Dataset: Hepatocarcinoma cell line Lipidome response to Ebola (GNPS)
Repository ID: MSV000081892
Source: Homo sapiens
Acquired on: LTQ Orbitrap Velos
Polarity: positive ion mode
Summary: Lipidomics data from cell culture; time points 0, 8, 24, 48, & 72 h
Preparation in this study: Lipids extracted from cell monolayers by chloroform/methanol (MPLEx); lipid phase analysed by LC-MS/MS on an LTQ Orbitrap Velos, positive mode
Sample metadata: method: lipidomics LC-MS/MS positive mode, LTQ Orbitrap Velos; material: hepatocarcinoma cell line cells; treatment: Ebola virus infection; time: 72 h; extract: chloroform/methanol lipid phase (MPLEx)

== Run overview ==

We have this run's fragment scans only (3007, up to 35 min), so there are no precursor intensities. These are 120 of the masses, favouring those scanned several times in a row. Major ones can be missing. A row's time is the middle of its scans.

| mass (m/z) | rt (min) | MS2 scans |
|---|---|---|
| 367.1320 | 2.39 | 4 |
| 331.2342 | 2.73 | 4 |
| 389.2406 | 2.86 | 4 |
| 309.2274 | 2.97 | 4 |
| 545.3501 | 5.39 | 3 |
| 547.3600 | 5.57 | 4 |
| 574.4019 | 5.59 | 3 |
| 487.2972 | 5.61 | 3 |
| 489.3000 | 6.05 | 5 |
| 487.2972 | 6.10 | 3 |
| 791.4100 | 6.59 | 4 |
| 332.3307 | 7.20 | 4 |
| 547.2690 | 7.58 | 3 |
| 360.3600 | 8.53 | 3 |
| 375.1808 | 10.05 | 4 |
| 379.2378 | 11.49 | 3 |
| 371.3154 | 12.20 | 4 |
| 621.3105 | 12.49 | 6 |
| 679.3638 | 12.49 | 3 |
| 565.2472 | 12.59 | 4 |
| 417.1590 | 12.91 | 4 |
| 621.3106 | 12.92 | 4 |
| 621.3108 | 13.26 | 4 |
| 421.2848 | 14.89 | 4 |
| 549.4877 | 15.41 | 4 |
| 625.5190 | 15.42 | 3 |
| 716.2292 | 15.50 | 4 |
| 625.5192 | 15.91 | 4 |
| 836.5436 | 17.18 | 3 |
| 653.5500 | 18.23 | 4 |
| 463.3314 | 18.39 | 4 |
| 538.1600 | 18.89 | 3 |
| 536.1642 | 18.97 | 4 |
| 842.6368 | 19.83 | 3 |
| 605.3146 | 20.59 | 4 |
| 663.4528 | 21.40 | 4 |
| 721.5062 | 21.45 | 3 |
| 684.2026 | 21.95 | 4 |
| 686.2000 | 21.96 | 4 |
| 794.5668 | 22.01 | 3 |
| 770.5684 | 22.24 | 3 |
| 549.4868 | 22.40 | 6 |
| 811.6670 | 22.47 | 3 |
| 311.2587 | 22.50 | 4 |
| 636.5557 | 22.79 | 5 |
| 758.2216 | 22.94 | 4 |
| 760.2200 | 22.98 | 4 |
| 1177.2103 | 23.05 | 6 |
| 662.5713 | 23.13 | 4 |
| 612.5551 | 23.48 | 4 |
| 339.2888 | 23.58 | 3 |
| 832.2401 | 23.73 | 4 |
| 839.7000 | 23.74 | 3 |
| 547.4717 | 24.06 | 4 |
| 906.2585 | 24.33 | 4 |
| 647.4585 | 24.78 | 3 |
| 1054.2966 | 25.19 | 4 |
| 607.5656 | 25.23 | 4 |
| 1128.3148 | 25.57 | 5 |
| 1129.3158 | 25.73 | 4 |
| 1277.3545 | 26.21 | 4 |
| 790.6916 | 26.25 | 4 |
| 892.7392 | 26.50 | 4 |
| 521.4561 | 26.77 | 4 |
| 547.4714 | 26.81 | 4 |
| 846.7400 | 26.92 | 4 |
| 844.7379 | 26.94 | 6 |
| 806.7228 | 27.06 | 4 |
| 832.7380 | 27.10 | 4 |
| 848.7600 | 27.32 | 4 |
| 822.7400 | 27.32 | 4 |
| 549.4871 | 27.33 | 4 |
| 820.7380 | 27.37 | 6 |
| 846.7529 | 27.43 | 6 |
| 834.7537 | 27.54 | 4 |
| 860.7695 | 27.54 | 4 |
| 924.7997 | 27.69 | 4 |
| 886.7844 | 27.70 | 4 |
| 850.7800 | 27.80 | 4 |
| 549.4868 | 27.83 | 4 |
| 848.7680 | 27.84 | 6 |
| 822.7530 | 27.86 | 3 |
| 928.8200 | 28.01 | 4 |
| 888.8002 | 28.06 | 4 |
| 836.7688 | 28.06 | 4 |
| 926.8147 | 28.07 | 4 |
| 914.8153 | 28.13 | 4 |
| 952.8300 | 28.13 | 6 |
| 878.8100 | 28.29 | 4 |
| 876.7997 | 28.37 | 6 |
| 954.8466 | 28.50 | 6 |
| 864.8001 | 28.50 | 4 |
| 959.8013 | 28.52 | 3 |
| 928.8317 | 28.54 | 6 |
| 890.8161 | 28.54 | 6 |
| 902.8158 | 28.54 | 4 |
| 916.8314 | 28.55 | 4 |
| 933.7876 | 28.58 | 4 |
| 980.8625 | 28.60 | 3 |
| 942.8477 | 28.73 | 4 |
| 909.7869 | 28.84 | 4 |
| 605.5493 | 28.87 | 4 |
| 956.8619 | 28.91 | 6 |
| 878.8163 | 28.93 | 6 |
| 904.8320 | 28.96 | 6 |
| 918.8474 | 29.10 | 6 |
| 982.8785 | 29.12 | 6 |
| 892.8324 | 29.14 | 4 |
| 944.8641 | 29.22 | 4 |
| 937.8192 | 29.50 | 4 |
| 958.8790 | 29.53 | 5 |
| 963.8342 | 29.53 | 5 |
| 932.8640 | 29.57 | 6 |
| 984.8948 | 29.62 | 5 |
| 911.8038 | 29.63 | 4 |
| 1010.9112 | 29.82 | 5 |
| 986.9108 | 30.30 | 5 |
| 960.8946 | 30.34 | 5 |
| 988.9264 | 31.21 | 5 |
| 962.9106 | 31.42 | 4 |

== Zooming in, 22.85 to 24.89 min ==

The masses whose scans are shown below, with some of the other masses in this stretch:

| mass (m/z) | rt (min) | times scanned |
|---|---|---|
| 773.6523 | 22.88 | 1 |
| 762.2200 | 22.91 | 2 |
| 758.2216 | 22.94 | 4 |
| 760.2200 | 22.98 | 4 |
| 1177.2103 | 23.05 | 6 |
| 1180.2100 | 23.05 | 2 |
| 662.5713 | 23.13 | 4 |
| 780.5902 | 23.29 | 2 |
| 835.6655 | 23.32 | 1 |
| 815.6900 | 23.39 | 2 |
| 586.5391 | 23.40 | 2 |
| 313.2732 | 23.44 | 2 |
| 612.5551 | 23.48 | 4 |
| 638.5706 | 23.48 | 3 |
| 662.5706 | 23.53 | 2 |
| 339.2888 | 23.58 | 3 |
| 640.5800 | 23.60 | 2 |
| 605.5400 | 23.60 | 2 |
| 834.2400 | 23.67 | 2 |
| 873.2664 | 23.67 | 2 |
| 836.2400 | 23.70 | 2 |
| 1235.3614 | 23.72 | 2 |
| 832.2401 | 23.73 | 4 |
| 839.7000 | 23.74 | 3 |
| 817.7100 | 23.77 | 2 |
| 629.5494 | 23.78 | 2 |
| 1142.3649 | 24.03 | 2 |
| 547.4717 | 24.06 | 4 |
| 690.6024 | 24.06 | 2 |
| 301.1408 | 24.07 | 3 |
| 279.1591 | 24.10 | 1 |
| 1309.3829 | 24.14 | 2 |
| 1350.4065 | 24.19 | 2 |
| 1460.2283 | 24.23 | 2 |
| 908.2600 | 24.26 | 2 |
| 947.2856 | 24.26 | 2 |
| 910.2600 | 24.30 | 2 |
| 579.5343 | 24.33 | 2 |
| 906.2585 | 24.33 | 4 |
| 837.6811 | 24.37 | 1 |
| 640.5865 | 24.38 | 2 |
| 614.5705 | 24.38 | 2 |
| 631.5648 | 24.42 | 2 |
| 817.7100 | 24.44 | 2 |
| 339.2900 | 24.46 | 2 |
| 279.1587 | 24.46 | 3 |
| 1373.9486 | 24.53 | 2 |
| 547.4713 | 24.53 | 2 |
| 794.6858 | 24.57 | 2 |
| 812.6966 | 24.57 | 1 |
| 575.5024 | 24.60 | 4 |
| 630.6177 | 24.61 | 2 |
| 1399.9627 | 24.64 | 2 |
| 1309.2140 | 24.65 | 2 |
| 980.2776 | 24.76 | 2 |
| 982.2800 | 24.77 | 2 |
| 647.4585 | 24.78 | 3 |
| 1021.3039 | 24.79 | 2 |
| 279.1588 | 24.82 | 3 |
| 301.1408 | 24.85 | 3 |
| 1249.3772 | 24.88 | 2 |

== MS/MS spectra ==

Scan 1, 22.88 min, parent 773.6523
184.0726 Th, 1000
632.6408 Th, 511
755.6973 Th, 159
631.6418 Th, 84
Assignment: Ion formula C44H90N2O6P+; adduct and structure open. (p = 0.99).
Annotated peaks:
184.0726 C5H15NO4P+
631.6418 C43H83O2+

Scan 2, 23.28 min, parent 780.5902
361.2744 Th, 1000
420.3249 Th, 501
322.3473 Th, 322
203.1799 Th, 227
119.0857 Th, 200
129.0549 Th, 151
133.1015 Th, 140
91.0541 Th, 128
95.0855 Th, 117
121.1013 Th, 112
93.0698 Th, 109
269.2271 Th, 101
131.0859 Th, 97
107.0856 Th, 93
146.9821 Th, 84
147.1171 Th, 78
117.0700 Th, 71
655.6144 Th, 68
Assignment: Ion formula C45H83NO7P+; adduct and structure open. (p = 1.00).
Annotated peaks:
91.0541 C7H7+
93.0698 C7H9+
95.0855 C7H11+
107.0856 C8H11+
117.0700 C9H9+
119.0857 C9H11+
121.1013 C9H13+
129.0549 C6H9O3+
131.0859 C10H11+
133.1015 C10H13+
147.1171 C11H15+
203.1799 C15H23+
269.2271 C20H29+
322.3473 C22H44N+
361.2744 C23H37O3+
420.3249 C22H47NO4P+

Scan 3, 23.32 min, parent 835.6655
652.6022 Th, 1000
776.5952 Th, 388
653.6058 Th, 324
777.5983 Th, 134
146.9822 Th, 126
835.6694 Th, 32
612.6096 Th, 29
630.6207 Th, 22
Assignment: C47H93N2NaO6P+; most likely C47H93N2O6P as [M+Na]+. No structure assigned. (p = 0.95).
Annotated peaks:
146.9822 C2H5NaO4P+
776.5952 C44H84NNaO6P+
835.6694 C47H93N2NaO6P+ precursor

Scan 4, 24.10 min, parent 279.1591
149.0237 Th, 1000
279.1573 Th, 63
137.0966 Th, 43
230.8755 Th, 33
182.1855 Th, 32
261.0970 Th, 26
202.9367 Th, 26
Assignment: C16H23O4+; most likely C16H22O4 as [M+H]+. No structure assigned. (p = 0.97).
Annotated peaks:
137.0966 C9H13O+
149.0237 C8H5O3+
279.1573 C16H23O4+ precursor

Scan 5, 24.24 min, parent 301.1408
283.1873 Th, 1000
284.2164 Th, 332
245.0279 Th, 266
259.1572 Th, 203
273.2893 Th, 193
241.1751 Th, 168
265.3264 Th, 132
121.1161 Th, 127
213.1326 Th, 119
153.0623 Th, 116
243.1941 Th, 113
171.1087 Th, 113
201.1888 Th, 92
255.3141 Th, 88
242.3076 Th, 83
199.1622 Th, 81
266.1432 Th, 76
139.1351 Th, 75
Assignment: Ion formula C16H22NaO4+; adduct and structure open. Another ion of the same compound would help confirm this.

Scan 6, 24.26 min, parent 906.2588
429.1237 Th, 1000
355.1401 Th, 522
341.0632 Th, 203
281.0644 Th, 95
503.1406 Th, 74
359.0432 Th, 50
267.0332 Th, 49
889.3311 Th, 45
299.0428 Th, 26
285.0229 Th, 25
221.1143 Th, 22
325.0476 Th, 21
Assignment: Likely siloxane background ion. This scan alone may not settle the call. (p = 0.93)

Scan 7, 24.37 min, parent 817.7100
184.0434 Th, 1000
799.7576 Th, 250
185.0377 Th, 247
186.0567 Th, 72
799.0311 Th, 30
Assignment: Probably SM 42:1;O2, C47H95N2O6P, as [M+H]+. The selected precursor is its M+2 isotope peak. (p = 0.71)

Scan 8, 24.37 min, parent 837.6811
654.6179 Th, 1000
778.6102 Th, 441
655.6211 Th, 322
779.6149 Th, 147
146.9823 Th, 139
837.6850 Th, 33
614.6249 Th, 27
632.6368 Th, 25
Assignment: C47H95N2NaO6P+; most likely C47H95N2O6P as [M+Na]+. No structure assigned. (p = 0.99).
Annotated peaks:
146.9823 C2H5NaO4P+
778.6102 C44H86NNaO6P+
837.6850 C47H95N2NaO6P+ precursor

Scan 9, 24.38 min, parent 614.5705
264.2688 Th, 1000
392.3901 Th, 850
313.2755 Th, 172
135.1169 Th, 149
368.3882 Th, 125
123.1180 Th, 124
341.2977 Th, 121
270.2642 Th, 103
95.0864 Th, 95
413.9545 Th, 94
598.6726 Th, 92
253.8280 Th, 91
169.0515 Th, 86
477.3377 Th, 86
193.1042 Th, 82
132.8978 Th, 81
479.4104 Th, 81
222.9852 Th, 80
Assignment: Best ion formula, uncertain: C37H76NO5+.

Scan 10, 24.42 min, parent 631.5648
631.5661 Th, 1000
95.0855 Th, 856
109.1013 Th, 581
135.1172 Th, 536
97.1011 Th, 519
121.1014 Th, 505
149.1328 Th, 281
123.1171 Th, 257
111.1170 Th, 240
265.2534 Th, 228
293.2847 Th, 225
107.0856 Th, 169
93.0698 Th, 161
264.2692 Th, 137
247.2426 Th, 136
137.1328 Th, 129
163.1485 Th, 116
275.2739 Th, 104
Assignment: Best ion formula, uncertain: C41H75O4+.
Annotated peaks:
93.0698 C7H9+
95.0855 C7H11+
97.1011 C7H13+
107.0856 C8H11+
109.1013 C8H13+
111.1170 C8H15+
121.1014 C9H13+
123.1171 C9H15+
135.1172 C10H15+
137.1328 C10H17+
149.1328 C11H17+
163.1485 C12H19+
247.2426 C18H31+
265.2534 C18H33O+
275.2739 C20H35+
293.2847 C20H37O+
631.5661 C41H75O4+ precursor

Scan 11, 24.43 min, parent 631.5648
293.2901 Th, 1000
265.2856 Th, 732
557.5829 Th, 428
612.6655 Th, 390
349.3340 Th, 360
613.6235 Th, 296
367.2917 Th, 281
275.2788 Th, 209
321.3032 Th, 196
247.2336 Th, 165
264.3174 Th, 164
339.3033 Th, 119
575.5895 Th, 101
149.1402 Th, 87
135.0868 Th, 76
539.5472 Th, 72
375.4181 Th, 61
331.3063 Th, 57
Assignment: Best ion formula, uncertain: C41H75O4+.

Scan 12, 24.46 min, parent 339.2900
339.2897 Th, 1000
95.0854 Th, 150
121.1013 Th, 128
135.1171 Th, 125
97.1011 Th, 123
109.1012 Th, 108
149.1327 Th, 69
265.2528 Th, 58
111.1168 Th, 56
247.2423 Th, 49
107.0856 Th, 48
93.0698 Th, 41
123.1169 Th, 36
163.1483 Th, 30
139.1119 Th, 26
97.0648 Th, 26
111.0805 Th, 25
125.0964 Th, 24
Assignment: C21H39O3+; most likely C21H40O4 as [M+H-H2O]+. No structure assigned. (p = 0.84).
Annotated peaks:
93.0698 C7H9+
95.0854 C7H11+
97.0648 C6H9O+
97.1011 C7H13+
107.0856 C8H11+
109.1012 C8H13+
111.0805 C7H11O+
111.1168 C8H15+
121.1013 C9H13+
123.1169 C9H15+
125.0964 C8H13O+
135.1171 C10H15+
139.1119 C9H15O+
149.1327 C11H17+
163.1483 C12H19+
247.2423 C18H31+
265.2528 C18H33O+
339.2897 C21H39O3+ precursor

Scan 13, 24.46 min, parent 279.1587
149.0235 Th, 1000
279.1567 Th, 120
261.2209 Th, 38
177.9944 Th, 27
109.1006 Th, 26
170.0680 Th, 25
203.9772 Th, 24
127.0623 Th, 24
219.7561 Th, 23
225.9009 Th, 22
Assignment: [M+H]+ of C16H22O4; a weak lead is Dibutyl phthalate, CCCCOC(=O)c1ccccc1C(=O)OCCCC or something close to it. (p = 0.51).
Annotated peaks:
149.0235 C8H5O3+
279.1567 C16H23O4+ precursor

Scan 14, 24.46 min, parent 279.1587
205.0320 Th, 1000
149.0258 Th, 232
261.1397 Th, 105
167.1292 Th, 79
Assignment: Ion formula C16H23O4+; adduct and structure open. This scan alone may not settle the call. Much of the strong signal is not assigned to this ion.

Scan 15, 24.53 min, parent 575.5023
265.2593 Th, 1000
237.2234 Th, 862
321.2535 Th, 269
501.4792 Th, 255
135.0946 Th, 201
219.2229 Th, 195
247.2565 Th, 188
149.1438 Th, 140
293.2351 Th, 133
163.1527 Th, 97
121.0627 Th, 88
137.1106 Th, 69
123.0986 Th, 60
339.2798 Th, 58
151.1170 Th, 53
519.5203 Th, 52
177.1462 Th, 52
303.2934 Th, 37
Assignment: Best ion formula, uncertain: C37H67O4+. This scan alone may not settle the call.

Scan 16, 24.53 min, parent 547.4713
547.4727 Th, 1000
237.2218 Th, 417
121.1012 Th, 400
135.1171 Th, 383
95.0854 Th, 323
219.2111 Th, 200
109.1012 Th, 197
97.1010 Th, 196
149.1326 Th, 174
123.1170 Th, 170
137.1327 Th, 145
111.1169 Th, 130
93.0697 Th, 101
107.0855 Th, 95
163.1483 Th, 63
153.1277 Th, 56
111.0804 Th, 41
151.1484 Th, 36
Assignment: C35H63O4+; most likely C35H64O5 as [M+H-H2O]+. No structure assigned. (p = 0.92). Class: Glycerolipids.
Annotated peaks:
93.0697 C7H9+
95.0854 C7H11+
97.1010 C7H13+
107.0855 C8H11+
109.1012 C8H13+
111.0804 C7H11O+
111.1169 C8H15+
121.1012 C9H13+
123.1170 C9H15+
135.1171 C10H15+
137.1327 C10H17+
149.1326 C11H17+
151.1484 C11H19+
153.1277 C10H17O+
163.1483 C12H19+
219.2111 C16H27+
237.2218 C16H29O+
547.4727 C35H63O4+ precursor

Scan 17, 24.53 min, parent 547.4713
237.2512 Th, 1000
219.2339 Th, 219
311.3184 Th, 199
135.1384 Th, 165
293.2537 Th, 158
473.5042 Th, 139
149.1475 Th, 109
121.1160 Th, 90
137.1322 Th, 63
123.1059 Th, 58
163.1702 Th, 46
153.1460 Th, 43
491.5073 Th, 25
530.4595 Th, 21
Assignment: Best ion formula, uncertain: C35H63O4+. This scan alone may not settle the call. Much of the strong signal is not assigned to this ion.

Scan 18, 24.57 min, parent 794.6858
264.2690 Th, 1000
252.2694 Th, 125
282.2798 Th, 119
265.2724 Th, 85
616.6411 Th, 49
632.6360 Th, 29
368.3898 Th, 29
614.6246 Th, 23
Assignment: C48H92NO7+; most likely C48H93NO8 as [M+H-H2O]+. No structure assigned. (p = 0.99).
Annotated peaks:
252.2694 C17H34N+
264.2690 C18H34N+
282.2798 C18H36NO+
616.6411 C42H82NO+

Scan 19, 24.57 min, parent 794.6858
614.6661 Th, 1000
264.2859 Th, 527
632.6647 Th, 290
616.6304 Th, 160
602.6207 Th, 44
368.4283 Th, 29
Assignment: Ion formula C48H92NO7+; adduct and structure open. This scan alone may not settle the call.

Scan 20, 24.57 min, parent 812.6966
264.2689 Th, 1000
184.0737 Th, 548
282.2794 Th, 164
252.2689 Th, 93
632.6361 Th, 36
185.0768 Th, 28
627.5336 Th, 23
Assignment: hexosylceramide; HexCer 18:1;O2/24:0; C48H93NO8; [M+H]+.
Annotated peaks:
252.2689 C17H34N+
264.2689 C18H34N+
282.2794 C18H36NO+

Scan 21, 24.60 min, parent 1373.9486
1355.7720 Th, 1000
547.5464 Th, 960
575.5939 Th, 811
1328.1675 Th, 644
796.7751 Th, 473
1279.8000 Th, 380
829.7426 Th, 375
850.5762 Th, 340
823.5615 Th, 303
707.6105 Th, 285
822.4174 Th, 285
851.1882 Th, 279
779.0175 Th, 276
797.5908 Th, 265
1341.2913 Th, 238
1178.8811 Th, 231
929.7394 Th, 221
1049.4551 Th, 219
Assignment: Best ion formula, uncertain: C75H139O17P2+. Another ion of the same compound would help confirm this. Much of the strong signal is not assigned to this ion.

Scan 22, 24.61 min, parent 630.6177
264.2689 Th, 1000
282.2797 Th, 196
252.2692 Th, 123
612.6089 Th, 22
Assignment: A weak lead: Cer 42:2;O2, C42H81NO3, [M+H-H2O]+. (p = 0.67).
Annotated peaks:
252.2692 C17H34N+
264.2689 C18H34N+
282.2797 C18H36NO+

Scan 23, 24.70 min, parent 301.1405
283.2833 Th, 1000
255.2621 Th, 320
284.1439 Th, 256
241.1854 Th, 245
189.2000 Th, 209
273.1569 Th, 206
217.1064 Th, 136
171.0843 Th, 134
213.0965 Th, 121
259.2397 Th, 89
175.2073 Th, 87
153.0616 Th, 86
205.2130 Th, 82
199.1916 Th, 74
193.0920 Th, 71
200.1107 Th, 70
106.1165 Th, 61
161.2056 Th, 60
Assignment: Ion formula C16H22NaO4+; adduct and structure open. Another ion of the same compound would help confirm this.

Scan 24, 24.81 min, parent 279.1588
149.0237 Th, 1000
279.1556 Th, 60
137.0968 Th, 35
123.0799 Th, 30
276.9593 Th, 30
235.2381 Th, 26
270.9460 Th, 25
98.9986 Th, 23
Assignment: C16H23O4+; most likely C16H22O4 as [M+H]+. No structure assigned. (p = 0.96).
Annotated peaks:
149.0237 C8H5O3+

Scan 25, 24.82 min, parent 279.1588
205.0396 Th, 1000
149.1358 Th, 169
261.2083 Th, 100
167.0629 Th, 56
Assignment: Ion formula C16H23O4+; adduct and structure open. This scan alone may not settle the call. Much of the strong signal is not assigned to this ion.

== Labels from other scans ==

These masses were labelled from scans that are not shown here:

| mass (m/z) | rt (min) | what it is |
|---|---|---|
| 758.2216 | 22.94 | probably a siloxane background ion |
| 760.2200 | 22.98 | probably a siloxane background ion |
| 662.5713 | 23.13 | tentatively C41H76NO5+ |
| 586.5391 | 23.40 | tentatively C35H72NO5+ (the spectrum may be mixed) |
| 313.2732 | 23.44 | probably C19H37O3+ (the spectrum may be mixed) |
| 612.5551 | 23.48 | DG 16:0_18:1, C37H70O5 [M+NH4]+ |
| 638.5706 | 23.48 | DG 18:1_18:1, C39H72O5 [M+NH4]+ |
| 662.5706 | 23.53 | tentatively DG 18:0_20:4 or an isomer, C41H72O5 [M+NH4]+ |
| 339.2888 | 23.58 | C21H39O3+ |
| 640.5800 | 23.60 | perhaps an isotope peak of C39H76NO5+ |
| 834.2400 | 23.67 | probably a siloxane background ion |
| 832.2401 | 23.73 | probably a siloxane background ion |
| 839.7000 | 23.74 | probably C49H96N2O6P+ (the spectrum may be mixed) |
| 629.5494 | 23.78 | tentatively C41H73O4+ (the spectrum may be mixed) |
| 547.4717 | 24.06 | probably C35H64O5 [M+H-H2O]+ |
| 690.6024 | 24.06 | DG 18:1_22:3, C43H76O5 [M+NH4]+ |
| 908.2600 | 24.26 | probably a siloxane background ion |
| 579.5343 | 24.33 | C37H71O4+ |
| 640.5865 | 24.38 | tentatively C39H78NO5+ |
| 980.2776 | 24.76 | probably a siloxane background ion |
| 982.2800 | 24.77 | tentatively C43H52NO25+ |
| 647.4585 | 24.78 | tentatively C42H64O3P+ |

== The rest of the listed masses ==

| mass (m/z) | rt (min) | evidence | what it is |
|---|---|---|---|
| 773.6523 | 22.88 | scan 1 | C44H90N2O6P+ |
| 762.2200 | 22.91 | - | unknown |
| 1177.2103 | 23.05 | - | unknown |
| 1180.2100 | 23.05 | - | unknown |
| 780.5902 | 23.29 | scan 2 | C45H83NO7P+ |
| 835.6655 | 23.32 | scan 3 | probably C47H93N2O6P [M+Na]+ |
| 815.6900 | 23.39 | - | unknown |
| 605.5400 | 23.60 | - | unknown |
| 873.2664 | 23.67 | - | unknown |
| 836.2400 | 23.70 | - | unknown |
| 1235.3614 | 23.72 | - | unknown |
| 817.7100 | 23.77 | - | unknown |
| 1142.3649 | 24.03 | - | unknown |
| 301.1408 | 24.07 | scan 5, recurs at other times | probably C16H22NaO4+ (perhaps background, or a peak's tail) |
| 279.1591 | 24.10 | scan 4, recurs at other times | probably C16H22O4 [M+H]+ (perhaps background, or a peak's tail) |
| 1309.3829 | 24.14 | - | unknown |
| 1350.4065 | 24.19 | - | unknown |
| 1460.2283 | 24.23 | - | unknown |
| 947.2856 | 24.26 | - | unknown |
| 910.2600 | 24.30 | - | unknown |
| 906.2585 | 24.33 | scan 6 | probably a siloxane background ion |
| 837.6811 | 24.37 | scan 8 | probably C47H95N2O6P [M+Na]+ |
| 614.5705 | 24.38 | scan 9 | tentatively C37H76NO5+ |
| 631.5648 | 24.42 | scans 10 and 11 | tentatively C41H75O4+ |
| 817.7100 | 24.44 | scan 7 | perhaps an isotope peak of C47H96N2O6P+ |
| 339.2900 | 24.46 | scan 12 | probably C21H40O4 [M+H-H2O]+ |
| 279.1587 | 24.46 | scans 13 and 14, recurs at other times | tentatively Dibutyl phthalate or an isomer, C16H22O4 [M+H]+, usually a lab contaminant (perhaps background, or a peak's tail) |
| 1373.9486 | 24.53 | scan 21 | tentatively C75H139O17P2+ (the spectrum may be mixed) |
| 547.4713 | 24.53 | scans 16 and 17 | probably C35H64O5 [M+H-H2O]+ |
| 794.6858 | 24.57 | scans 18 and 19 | probably C48H93NO8 [M+H-H2O]+ |
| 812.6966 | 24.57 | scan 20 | HexCer 18:1;O2/24:0, C48H93NO8 [M+H]+ |
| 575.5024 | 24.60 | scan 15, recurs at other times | tentatively C37H67O4+ (perhaps background, or a peak's tail) |
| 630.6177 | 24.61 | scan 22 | tentatively Cer 42:2;O2, C42H81NO3 [M+H-H2O]+ |
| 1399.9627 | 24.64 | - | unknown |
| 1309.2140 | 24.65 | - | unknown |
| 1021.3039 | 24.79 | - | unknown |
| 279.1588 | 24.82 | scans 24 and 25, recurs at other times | probably C16H22O4 [M+H]+ (perhaps background, or a peak's tail) |
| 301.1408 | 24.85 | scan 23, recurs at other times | probably C16H22NaO4+ (perhaps background, or a peak's tail) |
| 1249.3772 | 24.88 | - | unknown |